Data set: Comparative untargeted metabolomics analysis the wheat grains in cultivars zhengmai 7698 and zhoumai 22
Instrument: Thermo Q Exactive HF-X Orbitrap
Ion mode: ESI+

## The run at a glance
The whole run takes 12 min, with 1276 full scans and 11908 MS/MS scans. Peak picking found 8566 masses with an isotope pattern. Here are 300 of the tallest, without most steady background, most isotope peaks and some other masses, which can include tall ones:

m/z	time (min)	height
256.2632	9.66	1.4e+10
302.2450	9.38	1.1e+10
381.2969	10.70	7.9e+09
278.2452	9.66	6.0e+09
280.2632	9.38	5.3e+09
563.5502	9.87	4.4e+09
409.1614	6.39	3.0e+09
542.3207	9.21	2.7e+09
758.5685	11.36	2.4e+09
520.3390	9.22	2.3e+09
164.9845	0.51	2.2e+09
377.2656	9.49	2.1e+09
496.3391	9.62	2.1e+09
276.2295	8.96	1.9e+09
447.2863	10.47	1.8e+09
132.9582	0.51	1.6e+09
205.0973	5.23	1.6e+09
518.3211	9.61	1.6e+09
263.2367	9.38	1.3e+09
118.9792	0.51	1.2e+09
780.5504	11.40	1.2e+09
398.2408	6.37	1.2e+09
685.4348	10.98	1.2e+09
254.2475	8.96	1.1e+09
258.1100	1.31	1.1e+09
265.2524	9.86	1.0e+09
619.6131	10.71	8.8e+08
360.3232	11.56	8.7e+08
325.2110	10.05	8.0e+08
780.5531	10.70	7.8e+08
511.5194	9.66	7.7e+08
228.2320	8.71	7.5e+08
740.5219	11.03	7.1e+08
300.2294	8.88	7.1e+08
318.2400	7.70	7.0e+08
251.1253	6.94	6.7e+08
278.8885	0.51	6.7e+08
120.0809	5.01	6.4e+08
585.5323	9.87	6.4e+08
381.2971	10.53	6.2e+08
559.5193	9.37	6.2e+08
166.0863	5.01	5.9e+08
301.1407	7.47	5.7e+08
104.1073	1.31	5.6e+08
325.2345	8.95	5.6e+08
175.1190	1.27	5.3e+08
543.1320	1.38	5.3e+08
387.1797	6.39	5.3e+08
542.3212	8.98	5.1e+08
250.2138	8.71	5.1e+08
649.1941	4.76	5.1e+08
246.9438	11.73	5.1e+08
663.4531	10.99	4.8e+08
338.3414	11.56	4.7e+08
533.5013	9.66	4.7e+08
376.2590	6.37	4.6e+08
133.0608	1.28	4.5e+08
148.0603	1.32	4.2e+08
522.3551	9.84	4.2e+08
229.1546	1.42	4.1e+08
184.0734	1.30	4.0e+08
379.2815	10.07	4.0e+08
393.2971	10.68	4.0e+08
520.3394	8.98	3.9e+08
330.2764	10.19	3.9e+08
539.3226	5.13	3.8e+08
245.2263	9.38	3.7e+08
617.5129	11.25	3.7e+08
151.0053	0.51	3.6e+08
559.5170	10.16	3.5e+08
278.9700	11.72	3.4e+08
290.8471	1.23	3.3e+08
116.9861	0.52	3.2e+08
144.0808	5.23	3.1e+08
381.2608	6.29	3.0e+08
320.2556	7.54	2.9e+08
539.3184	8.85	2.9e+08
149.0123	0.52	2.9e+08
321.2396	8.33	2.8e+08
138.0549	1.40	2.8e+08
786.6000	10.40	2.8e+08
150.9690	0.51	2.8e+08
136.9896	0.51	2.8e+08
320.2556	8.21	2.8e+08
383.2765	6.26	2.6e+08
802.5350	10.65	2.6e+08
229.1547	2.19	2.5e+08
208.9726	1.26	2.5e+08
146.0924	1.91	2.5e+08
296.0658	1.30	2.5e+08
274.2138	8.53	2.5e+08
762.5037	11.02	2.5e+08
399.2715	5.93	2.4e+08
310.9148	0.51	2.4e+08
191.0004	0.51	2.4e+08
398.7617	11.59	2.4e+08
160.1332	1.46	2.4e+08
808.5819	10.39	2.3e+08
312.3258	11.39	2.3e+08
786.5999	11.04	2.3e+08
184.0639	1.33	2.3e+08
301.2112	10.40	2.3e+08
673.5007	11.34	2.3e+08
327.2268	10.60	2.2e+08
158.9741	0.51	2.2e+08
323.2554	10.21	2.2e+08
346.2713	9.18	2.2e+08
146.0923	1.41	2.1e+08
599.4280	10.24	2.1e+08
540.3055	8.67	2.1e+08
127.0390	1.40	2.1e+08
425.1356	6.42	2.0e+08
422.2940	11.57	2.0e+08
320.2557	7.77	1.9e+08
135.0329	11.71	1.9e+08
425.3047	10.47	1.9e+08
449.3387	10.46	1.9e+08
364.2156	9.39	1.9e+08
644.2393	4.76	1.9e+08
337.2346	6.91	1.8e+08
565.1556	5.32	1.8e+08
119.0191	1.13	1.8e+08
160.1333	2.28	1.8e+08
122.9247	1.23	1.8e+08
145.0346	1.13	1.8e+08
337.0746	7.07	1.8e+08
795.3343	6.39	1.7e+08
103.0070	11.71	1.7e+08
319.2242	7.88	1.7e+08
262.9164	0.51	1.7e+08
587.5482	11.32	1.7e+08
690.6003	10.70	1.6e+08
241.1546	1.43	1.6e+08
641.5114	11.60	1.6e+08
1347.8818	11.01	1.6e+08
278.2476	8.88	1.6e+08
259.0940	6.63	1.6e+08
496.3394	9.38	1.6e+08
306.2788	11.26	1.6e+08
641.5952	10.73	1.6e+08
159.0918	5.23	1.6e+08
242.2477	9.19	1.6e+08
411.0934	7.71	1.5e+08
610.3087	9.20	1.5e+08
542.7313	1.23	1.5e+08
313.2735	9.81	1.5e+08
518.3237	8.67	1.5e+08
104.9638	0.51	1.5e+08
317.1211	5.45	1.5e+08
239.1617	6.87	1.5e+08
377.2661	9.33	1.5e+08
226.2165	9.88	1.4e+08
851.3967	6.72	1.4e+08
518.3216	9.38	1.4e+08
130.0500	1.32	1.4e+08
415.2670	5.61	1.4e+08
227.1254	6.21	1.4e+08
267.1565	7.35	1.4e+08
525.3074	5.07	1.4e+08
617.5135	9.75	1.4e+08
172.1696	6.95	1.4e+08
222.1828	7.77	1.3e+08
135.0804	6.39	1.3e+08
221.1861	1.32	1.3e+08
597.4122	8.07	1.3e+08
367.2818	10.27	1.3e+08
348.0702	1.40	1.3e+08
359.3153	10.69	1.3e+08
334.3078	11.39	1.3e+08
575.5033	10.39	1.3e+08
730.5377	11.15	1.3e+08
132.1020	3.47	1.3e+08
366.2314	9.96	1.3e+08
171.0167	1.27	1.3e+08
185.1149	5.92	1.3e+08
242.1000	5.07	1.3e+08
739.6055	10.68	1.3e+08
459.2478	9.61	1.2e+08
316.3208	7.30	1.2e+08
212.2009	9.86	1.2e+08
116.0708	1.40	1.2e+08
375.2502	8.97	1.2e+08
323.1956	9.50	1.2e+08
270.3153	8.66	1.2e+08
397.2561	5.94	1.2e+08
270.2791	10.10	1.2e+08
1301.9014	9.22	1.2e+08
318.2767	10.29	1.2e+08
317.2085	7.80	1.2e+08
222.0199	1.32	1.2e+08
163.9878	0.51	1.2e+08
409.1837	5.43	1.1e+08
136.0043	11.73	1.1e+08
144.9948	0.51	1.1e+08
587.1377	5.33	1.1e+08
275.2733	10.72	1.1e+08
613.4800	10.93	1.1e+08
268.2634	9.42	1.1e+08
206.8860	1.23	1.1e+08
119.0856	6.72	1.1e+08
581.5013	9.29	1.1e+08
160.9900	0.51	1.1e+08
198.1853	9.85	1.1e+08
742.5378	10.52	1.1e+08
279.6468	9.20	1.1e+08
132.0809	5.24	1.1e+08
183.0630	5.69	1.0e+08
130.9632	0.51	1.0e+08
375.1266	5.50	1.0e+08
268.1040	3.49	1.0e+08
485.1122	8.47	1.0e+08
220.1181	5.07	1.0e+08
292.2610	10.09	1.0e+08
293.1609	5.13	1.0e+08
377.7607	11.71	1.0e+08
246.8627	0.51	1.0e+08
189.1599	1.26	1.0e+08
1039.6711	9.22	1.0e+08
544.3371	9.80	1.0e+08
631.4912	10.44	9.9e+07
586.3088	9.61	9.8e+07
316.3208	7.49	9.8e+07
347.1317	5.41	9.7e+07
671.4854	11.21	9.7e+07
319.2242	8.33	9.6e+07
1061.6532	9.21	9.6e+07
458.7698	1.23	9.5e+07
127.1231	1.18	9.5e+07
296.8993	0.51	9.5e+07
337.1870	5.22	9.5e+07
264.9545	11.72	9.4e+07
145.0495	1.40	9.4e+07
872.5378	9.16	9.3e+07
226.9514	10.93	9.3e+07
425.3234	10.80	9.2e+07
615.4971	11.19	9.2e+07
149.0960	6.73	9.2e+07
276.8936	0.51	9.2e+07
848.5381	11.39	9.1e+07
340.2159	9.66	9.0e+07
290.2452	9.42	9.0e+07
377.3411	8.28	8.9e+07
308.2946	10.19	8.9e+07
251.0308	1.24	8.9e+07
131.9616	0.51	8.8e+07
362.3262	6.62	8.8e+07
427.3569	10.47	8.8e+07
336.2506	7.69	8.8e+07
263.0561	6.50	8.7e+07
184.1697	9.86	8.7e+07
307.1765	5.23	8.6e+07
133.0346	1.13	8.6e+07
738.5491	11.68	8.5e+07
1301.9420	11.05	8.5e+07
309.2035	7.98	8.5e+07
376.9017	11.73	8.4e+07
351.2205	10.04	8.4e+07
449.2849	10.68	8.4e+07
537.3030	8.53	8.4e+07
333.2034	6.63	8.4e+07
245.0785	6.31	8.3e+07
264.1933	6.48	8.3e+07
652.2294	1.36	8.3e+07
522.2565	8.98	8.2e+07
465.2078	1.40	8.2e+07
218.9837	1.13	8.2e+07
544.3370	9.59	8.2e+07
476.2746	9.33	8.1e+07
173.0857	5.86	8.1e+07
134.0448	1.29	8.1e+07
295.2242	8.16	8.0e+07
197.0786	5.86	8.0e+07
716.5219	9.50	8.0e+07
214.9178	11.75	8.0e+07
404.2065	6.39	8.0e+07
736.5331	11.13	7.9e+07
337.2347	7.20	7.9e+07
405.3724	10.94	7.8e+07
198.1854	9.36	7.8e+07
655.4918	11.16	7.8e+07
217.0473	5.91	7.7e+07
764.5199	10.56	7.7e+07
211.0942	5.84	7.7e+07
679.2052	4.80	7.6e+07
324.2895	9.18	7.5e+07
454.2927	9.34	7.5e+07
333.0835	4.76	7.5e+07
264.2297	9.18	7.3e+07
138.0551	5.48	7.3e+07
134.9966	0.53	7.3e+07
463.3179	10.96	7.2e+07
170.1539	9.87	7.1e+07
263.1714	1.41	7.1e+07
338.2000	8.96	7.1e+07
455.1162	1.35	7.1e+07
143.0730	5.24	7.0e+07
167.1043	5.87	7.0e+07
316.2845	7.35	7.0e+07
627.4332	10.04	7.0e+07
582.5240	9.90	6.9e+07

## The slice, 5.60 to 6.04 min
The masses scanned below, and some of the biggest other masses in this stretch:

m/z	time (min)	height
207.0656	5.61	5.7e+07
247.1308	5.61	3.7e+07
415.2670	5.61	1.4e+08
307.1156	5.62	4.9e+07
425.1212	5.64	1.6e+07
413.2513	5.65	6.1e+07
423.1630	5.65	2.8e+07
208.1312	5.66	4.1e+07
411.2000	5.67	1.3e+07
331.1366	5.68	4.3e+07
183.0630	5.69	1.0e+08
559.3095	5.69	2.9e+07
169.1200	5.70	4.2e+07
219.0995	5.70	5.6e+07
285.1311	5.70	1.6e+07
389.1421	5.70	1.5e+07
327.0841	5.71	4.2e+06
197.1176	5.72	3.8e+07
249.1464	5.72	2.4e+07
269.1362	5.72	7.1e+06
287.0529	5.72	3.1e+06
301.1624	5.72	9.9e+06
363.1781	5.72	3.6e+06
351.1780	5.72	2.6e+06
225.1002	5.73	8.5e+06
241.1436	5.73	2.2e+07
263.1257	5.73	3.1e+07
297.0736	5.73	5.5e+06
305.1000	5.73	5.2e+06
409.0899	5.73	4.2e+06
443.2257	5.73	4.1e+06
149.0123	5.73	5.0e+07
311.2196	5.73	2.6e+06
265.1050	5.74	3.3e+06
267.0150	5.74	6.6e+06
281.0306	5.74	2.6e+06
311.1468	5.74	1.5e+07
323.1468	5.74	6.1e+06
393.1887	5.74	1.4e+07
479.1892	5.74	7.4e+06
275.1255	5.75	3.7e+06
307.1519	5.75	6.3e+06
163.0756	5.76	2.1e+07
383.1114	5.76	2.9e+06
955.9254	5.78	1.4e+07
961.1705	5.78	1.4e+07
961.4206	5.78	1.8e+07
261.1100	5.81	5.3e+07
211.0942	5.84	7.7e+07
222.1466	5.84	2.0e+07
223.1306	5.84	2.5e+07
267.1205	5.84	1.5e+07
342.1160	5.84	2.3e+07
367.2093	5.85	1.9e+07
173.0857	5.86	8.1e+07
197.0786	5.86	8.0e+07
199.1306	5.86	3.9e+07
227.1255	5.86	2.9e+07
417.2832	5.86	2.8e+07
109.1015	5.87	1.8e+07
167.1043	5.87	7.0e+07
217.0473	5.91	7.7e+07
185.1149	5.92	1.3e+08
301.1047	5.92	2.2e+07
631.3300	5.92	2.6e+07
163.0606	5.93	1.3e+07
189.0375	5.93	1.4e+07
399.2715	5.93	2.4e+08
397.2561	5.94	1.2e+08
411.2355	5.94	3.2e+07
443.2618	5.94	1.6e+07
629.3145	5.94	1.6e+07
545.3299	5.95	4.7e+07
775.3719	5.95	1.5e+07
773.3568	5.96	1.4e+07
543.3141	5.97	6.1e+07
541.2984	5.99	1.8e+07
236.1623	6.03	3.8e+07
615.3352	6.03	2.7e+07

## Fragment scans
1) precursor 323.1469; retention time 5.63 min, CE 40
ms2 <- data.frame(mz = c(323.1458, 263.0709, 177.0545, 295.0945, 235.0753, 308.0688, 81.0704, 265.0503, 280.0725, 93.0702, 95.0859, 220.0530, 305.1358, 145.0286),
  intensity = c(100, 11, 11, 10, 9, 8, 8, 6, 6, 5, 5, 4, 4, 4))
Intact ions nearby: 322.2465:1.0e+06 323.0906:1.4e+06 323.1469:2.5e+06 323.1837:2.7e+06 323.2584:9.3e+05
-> Best ion formula, uncertain: C15H24NaO6+. Another ion of the same compound would help confirm this. (p = 0.73) The spectrum may be mixed.
Annotated peaks: 81.0704 C6H9+; 93.0702 C7H9+; 95.0859 C7H11+; 145.0286 C9H5O2+; 177.0545 C10H9O3+; 305.1358 C15H22NaO5+; 323.1458 C15H24NaO6+ (precursor)

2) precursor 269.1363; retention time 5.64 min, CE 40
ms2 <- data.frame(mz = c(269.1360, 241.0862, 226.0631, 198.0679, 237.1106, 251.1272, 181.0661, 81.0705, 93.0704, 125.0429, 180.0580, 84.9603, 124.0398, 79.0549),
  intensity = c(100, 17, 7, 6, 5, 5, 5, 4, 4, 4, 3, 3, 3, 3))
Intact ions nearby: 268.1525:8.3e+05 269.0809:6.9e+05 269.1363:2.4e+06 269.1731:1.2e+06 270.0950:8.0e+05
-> Best ion formula, uncertain: C12H22NaO5+. Another ion of the same compound would help confirm this. The spectrum may be mixed.

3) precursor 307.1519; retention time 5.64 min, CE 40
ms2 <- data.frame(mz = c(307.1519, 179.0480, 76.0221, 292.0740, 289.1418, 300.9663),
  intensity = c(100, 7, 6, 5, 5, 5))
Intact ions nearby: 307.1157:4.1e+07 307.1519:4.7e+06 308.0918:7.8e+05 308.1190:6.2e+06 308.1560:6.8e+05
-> Best ion formula, uncertain: C15H24NaO5+. This scan alone may not settle the call. The spectrum may be mixed.

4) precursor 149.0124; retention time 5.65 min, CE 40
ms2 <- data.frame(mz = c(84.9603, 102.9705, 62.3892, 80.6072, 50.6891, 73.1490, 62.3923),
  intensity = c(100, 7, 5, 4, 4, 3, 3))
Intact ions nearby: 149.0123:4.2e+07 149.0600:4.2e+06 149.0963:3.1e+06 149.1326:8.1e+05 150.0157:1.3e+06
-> Reads as calcium adduct ion (CaC3H9O4+). (p = 0.96)

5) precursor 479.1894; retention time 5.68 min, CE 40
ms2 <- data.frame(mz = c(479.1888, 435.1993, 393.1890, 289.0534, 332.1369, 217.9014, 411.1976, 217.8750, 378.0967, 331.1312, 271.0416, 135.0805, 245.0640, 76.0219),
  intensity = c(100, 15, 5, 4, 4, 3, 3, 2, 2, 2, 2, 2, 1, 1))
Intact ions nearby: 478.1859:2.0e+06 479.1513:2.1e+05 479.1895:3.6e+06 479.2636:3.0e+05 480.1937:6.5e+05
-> Best ion formula, uncertain: C22H32NaO10+. This scan alone may not settle the call. (p = 0.83).
Annotated peaks: 135.0805 C9H11O+; 245.0640 C8H14NaO7+; 289.0534 C9H14NaO9+; 393.1890 C19H30NaO7+; 435.1993 C21H32NaO8+; 479.1888 C22H32NaO10+ (precursor)

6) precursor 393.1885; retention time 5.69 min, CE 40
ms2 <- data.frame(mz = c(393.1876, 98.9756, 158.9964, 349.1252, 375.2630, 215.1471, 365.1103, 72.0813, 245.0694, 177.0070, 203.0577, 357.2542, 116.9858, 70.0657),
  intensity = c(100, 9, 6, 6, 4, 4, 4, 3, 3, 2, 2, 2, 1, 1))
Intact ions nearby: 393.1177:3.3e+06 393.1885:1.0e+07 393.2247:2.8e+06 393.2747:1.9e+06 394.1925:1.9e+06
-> Comes out with scan 5, which has this ion among its fragments, so it may be a piece formed before the scan. Going by this scan only: Small ions: 72.0813 C4H10N+, 70.0657 C4H8N+. Formula: undetermined. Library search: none.

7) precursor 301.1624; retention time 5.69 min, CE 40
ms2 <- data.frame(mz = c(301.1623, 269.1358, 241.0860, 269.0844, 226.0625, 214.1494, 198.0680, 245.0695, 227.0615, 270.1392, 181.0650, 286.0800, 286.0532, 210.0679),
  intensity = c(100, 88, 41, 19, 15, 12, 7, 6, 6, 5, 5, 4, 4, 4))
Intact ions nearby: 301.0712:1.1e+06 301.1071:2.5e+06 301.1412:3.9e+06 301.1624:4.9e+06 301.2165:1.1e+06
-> Best ion formula, uncertain: C13H26NaO6+. Another ion of the same compound would help confirm this. (p = 0.85) The spectrum may be mixed.
Annotated peaks: 269.1358 C12H22NaO5+; 301.1623 C13H26NaO6+ (precursor)

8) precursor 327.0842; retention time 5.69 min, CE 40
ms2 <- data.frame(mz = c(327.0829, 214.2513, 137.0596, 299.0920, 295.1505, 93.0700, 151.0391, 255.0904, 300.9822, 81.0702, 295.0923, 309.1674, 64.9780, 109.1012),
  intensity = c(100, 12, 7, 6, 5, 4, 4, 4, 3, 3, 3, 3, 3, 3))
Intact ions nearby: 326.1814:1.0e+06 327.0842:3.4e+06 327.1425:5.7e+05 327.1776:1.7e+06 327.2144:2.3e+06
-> Small ions: 109.1012 C8H13+, 93.0700 C7H9+, 81.0702 C6H9+. Formula: undetermined. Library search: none. The spectrum may be mixed.

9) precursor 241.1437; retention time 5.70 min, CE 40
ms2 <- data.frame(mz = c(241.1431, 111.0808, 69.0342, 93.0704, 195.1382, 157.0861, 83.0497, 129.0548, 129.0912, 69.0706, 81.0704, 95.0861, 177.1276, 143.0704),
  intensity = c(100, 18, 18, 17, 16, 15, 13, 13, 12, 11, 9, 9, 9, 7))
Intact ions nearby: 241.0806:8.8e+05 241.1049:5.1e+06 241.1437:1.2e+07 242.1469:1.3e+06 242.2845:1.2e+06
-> Likely formula C13H20O4 ([M+H]+, ion C13H21O4+). (p = 0.89).
Annotated peaks: 69.0342 C4H5O+; 69.0706 C5H9+; 81.0704 C6H9+; 83.0497 C5H7O+; 93.0704 C7H9+; 95.0861 C7H11+; 111.0808 C7H11O+; 129.0548 C6H9O3+; 129.0912 C7H13O2+; 143.0704 C7H11O3+; 157.0861 C8H13O3+; 177.1276 C12H17O+; 195.1382 C12H19O2+; 241.1431 C13H21O4+ (precursor)

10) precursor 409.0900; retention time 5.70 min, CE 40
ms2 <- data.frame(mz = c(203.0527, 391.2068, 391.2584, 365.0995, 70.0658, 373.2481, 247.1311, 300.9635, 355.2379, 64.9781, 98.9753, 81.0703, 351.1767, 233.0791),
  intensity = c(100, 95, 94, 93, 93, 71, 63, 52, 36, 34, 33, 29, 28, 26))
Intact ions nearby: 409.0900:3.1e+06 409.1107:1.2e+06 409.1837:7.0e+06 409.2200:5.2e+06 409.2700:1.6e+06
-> Small ions: 81.0703 C6H9+, 70.0658 C4H8N+. Formula: undetermined. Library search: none. The spectrum may be mixed.

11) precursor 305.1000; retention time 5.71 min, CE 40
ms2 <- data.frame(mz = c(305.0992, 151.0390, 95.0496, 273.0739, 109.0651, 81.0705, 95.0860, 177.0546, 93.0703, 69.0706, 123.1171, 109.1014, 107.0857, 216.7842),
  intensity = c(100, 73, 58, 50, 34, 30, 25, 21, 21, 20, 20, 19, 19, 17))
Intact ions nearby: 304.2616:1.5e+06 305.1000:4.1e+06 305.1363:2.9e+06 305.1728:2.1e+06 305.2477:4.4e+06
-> Losses from the precursor: CH4O to 273.0739. Small ions: 123.1171 C9H15+, 109.1014 C8H13+, 109.0651 C7H9O+, 107.0857 C8H11+, 95.0860 C7H11+, 95.0496 C6H7O+, 93.0703 C7H9+, 81.0705 C6H9+, 69.0706 C5H9+. Formula: undetermined. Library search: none. The spectrum may be mixed.

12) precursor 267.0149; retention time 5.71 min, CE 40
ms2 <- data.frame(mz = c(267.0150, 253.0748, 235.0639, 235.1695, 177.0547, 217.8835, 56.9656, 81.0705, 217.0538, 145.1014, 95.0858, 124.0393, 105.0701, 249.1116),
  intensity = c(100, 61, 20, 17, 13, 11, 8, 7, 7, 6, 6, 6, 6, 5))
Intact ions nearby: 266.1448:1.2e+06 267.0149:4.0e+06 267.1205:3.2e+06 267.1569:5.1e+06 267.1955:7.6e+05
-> Formula: undetermined. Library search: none. The spectrum may be mixed.

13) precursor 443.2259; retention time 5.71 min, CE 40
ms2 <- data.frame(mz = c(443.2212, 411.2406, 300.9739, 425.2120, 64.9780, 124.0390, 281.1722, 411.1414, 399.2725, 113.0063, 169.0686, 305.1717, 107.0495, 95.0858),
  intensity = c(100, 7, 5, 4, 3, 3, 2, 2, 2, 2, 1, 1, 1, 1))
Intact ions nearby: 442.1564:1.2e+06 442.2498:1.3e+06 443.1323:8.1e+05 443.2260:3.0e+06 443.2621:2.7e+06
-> Small ions: 107.0495 C7H7O+, 95.0858 C7H11+. Formula: undetermined. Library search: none. The spectrum may be mixed.

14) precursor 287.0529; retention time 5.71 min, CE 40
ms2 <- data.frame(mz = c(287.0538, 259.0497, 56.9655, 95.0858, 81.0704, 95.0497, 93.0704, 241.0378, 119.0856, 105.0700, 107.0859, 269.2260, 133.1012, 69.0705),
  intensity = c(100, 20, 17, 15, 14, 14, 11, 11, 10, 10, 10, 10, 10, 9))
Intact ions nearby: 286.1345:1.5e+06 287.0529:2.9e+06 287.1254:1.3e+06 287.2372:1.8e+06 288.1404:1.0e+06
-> The ion is C13H12NaO6+. Another ion of the same compound would help confirm this. The spectrum may be mixed.

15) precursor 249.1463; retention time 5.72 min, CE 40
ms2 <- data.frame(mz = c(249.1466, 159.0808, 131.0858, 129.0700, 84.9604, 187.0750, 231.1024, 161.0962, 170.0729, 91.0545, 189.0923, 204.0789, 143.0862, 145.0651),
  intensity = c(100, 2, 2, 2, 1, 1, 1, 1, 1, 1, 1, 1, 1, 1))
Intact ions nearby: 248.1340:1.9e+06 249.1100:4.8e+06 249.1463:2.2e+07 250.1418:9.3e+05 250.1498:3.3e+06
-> The ion is C13H22NaO3+. Another ion of the same compound would help confirm this.

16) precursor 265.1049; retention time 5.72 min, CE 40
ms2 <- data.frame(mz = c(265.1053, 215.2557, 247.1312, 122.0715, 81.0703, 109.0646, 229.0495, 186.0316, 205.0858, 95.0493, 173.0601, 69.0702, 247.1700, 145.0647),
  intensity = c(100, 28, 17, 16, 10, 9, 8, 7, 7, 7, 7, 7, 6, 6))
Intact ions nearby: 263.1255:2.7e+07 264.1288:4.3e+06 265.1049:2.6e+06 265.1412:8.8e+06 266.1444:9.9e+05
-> The ion is C12H18NaO5+. Another ion of the same compound would help confirm this. (p = 0.98) The spectrum may be mixed.
Annotated peaks: 69.0702 C5H9+; 81.0703 C6H9+; 95.0493 C6H7O+; 109.0646 C7H9O+; 145.0647 C10H9O+; 173.0601 C11H9O2+; 205.0858 C12H13O3+; 265.1053 C12H18NaO5+ (precursor)

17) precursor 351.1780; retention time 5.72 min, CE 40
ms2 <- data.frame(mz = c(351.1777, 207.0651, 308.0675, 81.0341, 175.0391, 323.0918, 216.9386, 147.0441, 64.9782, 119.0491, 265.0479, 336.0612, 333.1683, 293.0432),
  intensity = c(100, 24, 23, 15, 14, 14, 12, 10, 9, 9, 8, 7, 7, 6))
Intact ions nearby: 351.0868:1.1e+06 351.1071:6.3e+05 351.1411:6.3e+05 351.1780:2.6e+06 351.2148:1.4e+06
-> Small ions: 81.0341 C5H5O+. Formula: undetermined. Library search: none. The spectrum may be mixed.

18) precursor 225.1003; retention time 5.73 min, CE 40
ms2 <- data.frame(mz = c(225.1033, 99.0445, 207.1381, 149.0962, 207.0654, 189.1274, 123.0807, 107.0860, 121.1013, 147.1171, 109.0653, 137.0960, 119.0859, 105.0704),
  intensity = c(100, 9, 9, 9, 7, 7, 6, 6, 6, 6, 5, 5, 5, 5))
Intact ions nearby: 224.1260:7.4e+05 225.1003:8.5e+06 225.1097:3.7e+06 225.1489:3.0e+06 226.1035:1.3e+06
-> Small ions: 123.0807 C8H11O+, 121.1013 C9H13+, 119.0859 C9H11+, 109.0653 C7H9O+, 107.0860 C8H11+, 105.0704 C8H9+. Formula: undetermined. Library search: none.

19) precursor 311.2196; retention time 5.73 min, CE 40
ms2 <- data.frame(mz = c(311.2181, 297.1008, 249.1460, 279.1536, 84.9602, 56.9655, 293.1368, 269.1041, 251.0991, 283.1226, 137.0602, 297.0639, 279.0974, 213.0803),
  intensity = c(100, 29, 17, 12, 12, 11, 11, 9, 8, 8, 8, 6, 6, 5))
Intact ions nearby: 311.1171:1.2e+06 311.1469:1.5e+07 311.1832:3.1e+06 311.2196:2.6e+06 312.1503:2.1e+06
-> Best ion formula, uncertain: C16H32NaO4+. May be an in-source fragment. The spectrum may be mixed.

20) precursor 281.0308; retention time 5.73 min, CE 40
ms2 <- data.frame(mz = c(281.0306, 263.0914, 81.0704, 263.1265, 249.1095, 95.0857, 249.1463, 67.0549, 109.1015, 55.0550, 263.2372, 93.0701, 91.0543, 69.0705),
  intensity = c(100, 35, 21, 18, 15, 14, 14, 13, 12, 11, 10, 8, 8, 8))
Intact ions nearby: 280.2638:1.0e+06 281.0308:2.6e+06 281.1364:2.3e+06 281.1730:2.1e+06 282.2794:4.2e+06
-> Small ions: 95.0857 C7H11+, 93.0701 C7H9+, 91.0543 C7H7+, 69.0705 C5H9+, 67.0549 C5H7+, 55.0550 C4H7+. Formula: undetermined. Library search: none. The spectrum may be mixed.

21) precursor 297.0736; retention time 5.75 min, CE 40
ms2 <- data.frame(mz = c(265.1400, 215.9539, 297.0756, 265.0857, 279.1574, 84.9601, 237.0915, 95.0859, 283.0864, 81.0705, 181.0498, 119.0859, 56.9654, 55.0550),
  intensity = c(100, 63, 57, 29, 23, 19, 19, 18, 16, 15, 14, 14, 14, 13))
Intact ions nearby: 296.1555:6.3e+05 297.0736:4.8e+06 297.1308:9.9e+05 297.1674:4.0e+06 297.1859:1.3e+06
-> Best ion formula, uncertain: C15H14NaO5+. The spectrum may be mixed.

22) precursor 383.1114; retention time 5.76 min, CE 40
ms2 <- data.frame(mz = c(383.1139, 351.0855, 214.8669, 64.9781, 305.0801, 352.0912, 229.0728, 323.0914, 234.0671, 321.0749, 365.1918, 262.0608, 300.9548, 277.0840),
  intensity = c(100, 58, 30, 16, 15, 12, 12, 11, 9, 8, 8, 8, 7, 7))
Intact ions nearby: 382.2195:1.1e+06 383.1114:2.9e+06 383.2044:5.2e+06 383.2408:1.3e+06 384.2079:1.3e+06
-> Best ion formula, uncertain: C21H19O7+. The spectrum may be mixed.

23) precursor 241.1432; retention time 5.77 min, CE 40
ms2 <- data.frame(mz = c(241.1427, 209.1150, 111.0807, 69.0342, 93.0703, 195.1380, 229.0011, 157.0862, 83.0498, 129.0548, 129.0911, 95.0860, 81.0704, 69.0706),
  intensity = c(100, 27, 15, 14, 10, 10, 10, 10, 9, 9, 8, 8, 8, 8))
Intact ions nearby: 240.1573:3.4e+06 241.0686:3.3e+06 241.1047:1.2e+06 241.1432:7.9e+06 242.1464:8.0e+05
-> The ion is C13H21O4+. This scan alone may not settle the call. (p = 0.94).
Annotated peaks: 69.0342 C4H5O+; 69.0706 C5H9+; 81.0704 C6H9+; 83.0498 C5H7O+; 93.0703 C7H9+; 95.0860 C7H11+; 111.0807 C7H11O+; 129.0548 C6H9O3+; 129.0911 C7H13O2+; 157.0862 C8H13O3+; 195.1380 C12H19O2+; 241.1427 C13H21O4+ (precursor)

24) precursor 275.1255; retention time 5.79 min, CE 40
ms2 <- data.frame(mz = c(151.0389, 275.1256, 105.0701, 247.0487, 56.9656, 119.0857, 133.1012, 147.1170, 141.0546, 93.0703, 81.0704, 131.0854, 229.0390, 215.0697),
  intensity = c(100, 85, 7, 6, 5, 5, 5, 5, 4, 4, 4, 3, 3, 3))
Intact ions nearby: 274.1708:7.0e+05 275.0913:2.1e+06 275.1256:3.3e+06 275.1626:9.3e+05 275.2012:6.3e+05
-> Small ions: 105.0701 C8H9+. Candidate ion formulas, none certain: C14H20NaO4+, score 0.37. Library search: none. The spectrum may be mixed.

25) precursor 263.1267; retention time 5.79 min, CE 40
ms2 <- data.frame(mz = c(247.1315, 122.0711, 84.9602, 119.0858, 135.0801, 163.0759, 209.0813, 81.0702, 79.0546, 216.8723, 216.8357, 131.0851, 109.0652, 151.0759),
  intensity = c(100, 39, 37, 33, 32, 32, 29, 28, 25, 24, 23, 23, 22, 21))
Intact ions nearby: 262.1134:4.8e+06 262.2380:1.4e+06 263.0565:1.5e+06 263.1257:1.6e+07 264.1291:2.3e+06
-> Appears at about the same time as scan 9, and the two masses fit one molecule, C13H20O4, as [M+H]+ there and [M+Na]+ here. Going by this scan only: Best ion formula, uncertain: C15H19O4+. This spectrum alone may not be enough to confirm it. (p = 0.67).
Annotated peaks: 79.0546 C6H7+; 81.0702 C6H9+; 109.0652 C7H9O+; 119.0858 C9H11+; 131.0851 C10H11+; 135.0801 C9H11O+; 151.0759 C9H11O2+; 163.0759 C10H11O2+; 209.0813 C11H13O4+

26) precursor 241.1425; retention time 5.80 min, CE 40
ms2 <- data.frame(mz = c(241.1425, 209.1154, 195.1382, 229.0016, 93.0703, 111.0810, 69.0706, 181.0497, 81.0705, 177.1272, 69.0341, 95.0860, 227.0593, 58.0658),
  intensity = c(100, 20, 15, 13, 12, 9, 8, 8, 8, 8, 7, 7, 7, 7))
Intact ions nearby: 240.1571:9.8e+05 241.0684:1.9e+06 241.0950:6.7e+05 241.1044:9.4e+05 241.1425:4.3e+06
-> Losses from the precursor: CH2O2 to 195.1382, CH2O2 + H2O to 177.1272, C6H10O4 to 95.0860. Small ions: 111.0810 C7H11O+, 95.0860 C7H11+, 93.0703 C7H9+, 81.0705 C6H9+, 69.0706 C5H9+, 69.0341 C4H5O+, 58.0658 C3H8N+. Formula: undetermined. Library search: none. The spectrum may be mixed.

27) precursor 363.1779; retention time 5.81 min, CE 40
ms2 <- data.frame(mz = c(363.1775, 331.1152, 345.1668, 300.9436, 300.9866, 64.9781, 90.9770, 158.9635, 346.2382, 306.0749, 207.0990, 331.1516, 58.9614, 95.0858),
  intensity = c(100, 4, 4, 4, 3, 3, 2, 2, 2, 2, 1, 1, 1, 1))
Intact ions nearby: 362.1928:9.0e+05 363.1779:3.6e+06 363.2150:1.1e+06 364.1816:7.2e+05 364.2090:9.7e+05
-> Best ion formula, uncertain: C18H28NaO6+.

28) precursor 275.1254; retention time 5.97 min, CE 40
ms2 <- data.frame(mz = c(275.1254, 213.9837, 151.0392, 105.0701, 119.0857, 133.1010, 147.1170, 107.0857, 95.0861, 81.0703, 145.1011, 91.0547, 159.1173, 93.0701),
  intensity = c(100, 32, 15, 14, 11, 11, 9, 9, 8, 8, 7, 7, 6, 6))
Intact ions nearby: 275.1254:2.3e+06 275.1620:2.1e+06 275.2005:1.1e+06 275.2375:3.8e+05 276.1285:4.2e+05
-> Best ion formula, uncertain: C14H20NaO4+. Another ion of the same compound would help confirm this. (p = 0.89) The spectrum may be mixed.
Annotated peaks: 81.0703 C6H9+; 91.0547 C7H7+; 93.0701 C7H9+; 95.0861 C7H11+; 105.0701 C8H9+; 107.0857 C8H11+; 119.0857 C9H11+; 133.1010 C10H13+; 145.1011 C11H13+; 147.1170 C11H15+; 151.0392 C8H7O3+; 159.1173 C12H15+; 275.1254 C14H20NaO4+ (precursor)

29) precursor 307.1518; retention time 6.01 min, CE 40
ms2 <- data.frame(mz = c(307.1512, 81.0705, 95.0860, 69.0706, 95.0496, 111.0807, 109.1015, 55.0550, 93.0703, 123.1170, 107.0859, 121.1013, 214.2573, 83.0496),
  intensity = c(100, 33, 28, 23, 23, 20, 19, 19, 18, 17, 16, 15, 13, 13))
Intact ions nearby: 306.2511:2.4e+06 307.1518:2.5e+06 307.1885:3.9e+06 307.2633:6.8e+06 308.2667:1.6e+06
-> Likely formula C15H24O5 ([M+Na]+, ion C15H24NaO5+). (p = 0.73) The spectrum may be mixed.
Possible structures for C15H24O5 [M+Na]+ (probability): 0.08 Dihydroartemisinin, CC1CCC2C(C)C(O)OC3OC4(C)CCC1C32OO4; 0.03 CC1CCC2C(C)C(O)OC3OCC4(C)CC1C32OO4; 0.89 none of these
Annotated peaks: 55.0550 C4H7+; 69.0706 C5H9+; 81.0705 C6H9+; 83.0496 C5H7O+; 93.0703 C7H9+; 95.0496 C6H7O+; 95.0860 C7H11+; 107.0859 C8H11+; 109.1015 C8H13+; 111.0807 C7H11O+; 121.1013 C9H13+; 123.1170 C9H15+; 307.1512 C15H24NaO5+ (precursor)

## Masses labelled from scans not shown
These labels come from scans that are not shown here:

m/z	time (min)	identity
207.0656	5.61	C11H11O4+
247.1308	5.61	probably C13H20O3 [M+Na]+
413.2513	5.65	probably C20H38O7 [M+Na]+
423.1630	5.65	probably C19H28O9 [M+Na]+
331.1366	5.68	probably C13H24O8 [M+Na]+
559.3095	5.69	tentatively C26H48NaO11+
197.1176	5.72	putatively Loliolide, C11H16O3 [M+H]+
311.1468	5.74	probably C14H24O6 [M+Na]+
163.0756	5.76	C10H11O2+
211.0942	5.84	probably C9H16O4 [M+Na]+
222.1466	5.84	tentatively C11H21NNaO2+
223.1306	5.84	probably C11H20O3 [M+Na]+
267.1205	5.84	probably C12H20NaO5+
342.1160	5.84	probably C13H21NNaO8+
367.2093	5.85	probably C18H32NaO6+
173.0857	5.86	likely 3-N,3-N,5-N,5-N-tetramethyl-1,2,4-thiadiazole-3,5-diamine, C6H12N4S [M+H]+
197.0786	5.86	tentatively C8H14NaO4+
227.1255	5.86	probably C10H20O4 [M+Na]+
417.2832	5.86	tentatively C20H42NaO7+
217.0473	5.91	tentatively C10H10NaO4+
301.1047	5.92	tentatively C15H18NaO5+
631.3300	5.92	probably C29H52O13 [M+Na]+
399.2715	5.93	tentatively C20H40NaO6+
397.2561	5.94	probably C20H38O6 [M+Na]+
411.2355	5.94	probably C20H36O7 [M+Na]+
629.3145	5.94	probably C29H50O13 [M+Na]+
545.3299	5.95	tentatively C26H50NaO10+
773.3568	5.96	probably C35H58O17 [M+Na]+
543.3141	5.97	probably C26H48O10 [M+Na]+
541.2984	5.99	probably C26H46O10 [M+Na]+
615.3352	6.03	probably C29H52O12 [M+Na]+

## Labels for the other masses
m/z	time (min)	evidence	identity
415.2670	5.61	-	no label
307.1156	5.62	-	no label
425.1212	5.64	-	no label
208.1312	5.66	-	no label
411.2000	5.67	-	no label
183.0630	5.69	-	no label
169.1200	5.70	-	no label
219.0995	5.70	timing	probably [M+Na]+ of the molecule that gives 197.1176 (putatively Loliolide)
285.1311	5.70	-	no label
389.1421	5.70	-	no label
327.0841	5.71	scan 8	no label
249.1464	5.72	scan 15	probably C13H22NaO3+
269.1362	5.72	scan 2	tentatively C12H22NaO5+ (the spectrum may be mixed)
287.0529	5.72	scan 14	probably C13H12NaO6+ (the spectrum may be mixed)
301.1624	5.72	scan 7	tentatively C13H26NaO6+ (the spectrum may be mixed)
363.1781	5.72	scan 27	tentatively C18H28NaO6+
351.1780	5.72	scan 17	no label
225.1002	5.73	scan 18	no label
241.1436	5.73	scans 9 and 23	probably C13H20O4 [M+H]+
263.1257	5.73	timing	probably [M+Na]+ of the molecule that gives 241.1436 (C13H20O4)
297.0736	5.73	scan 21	tentatively C15H14NaO5+ (the spectrum may be mixed)
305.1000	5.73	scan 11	no label
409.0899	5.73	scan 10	no label
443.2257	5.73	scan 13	no label
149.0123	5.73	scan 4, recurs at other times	probably a calcium adduct ion (perhaps background, or a peak's tail)
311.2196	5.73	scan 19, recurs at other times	tentatively C16H32NaO4+ (the spectrum may be mixed) (perhaps background, or a peak's tail)
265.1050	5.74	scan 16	probably C12H18NaO5+ (the spectrum may be mixed)
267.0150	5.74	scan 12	no label
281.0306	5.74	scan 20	no label
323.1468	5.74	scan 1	tentatively C15H24NaO6+ (the spectrum may be mixed)
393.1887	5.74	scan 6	no label
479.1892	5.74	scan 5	tentatively C22H32NaO10+
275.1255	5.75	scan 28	tentatively C14H20NaO4+ (the spectrum may be mixed)
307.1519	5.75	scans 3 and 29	probably C15H24O5 [M+Na]+ (the spectrum may be mixed)
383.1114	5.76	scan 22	tentatively C21H19O7+ (the spectrum may be mixed)
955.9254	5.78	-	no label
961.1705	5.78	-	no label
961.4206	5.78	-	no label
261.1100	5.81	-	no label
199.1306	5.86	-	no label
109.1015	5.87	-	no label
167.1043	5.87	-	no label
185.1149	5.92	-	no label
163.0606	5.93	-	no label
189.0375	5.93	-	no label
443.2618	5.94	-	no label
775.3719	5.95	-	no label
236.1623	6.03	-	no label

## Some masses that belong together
- At 5.72 min, 2 masses probably come from one molecule, putatively Loliolide (C11H16O3): 197.1176 [M+H]+ and 219.0995 [M+Na]+.
- At 5.73 min, 2 masses probably come from one molecule, C13H20O4: 241.1436 [M+H]+ and 263.1257 [M+Na]+.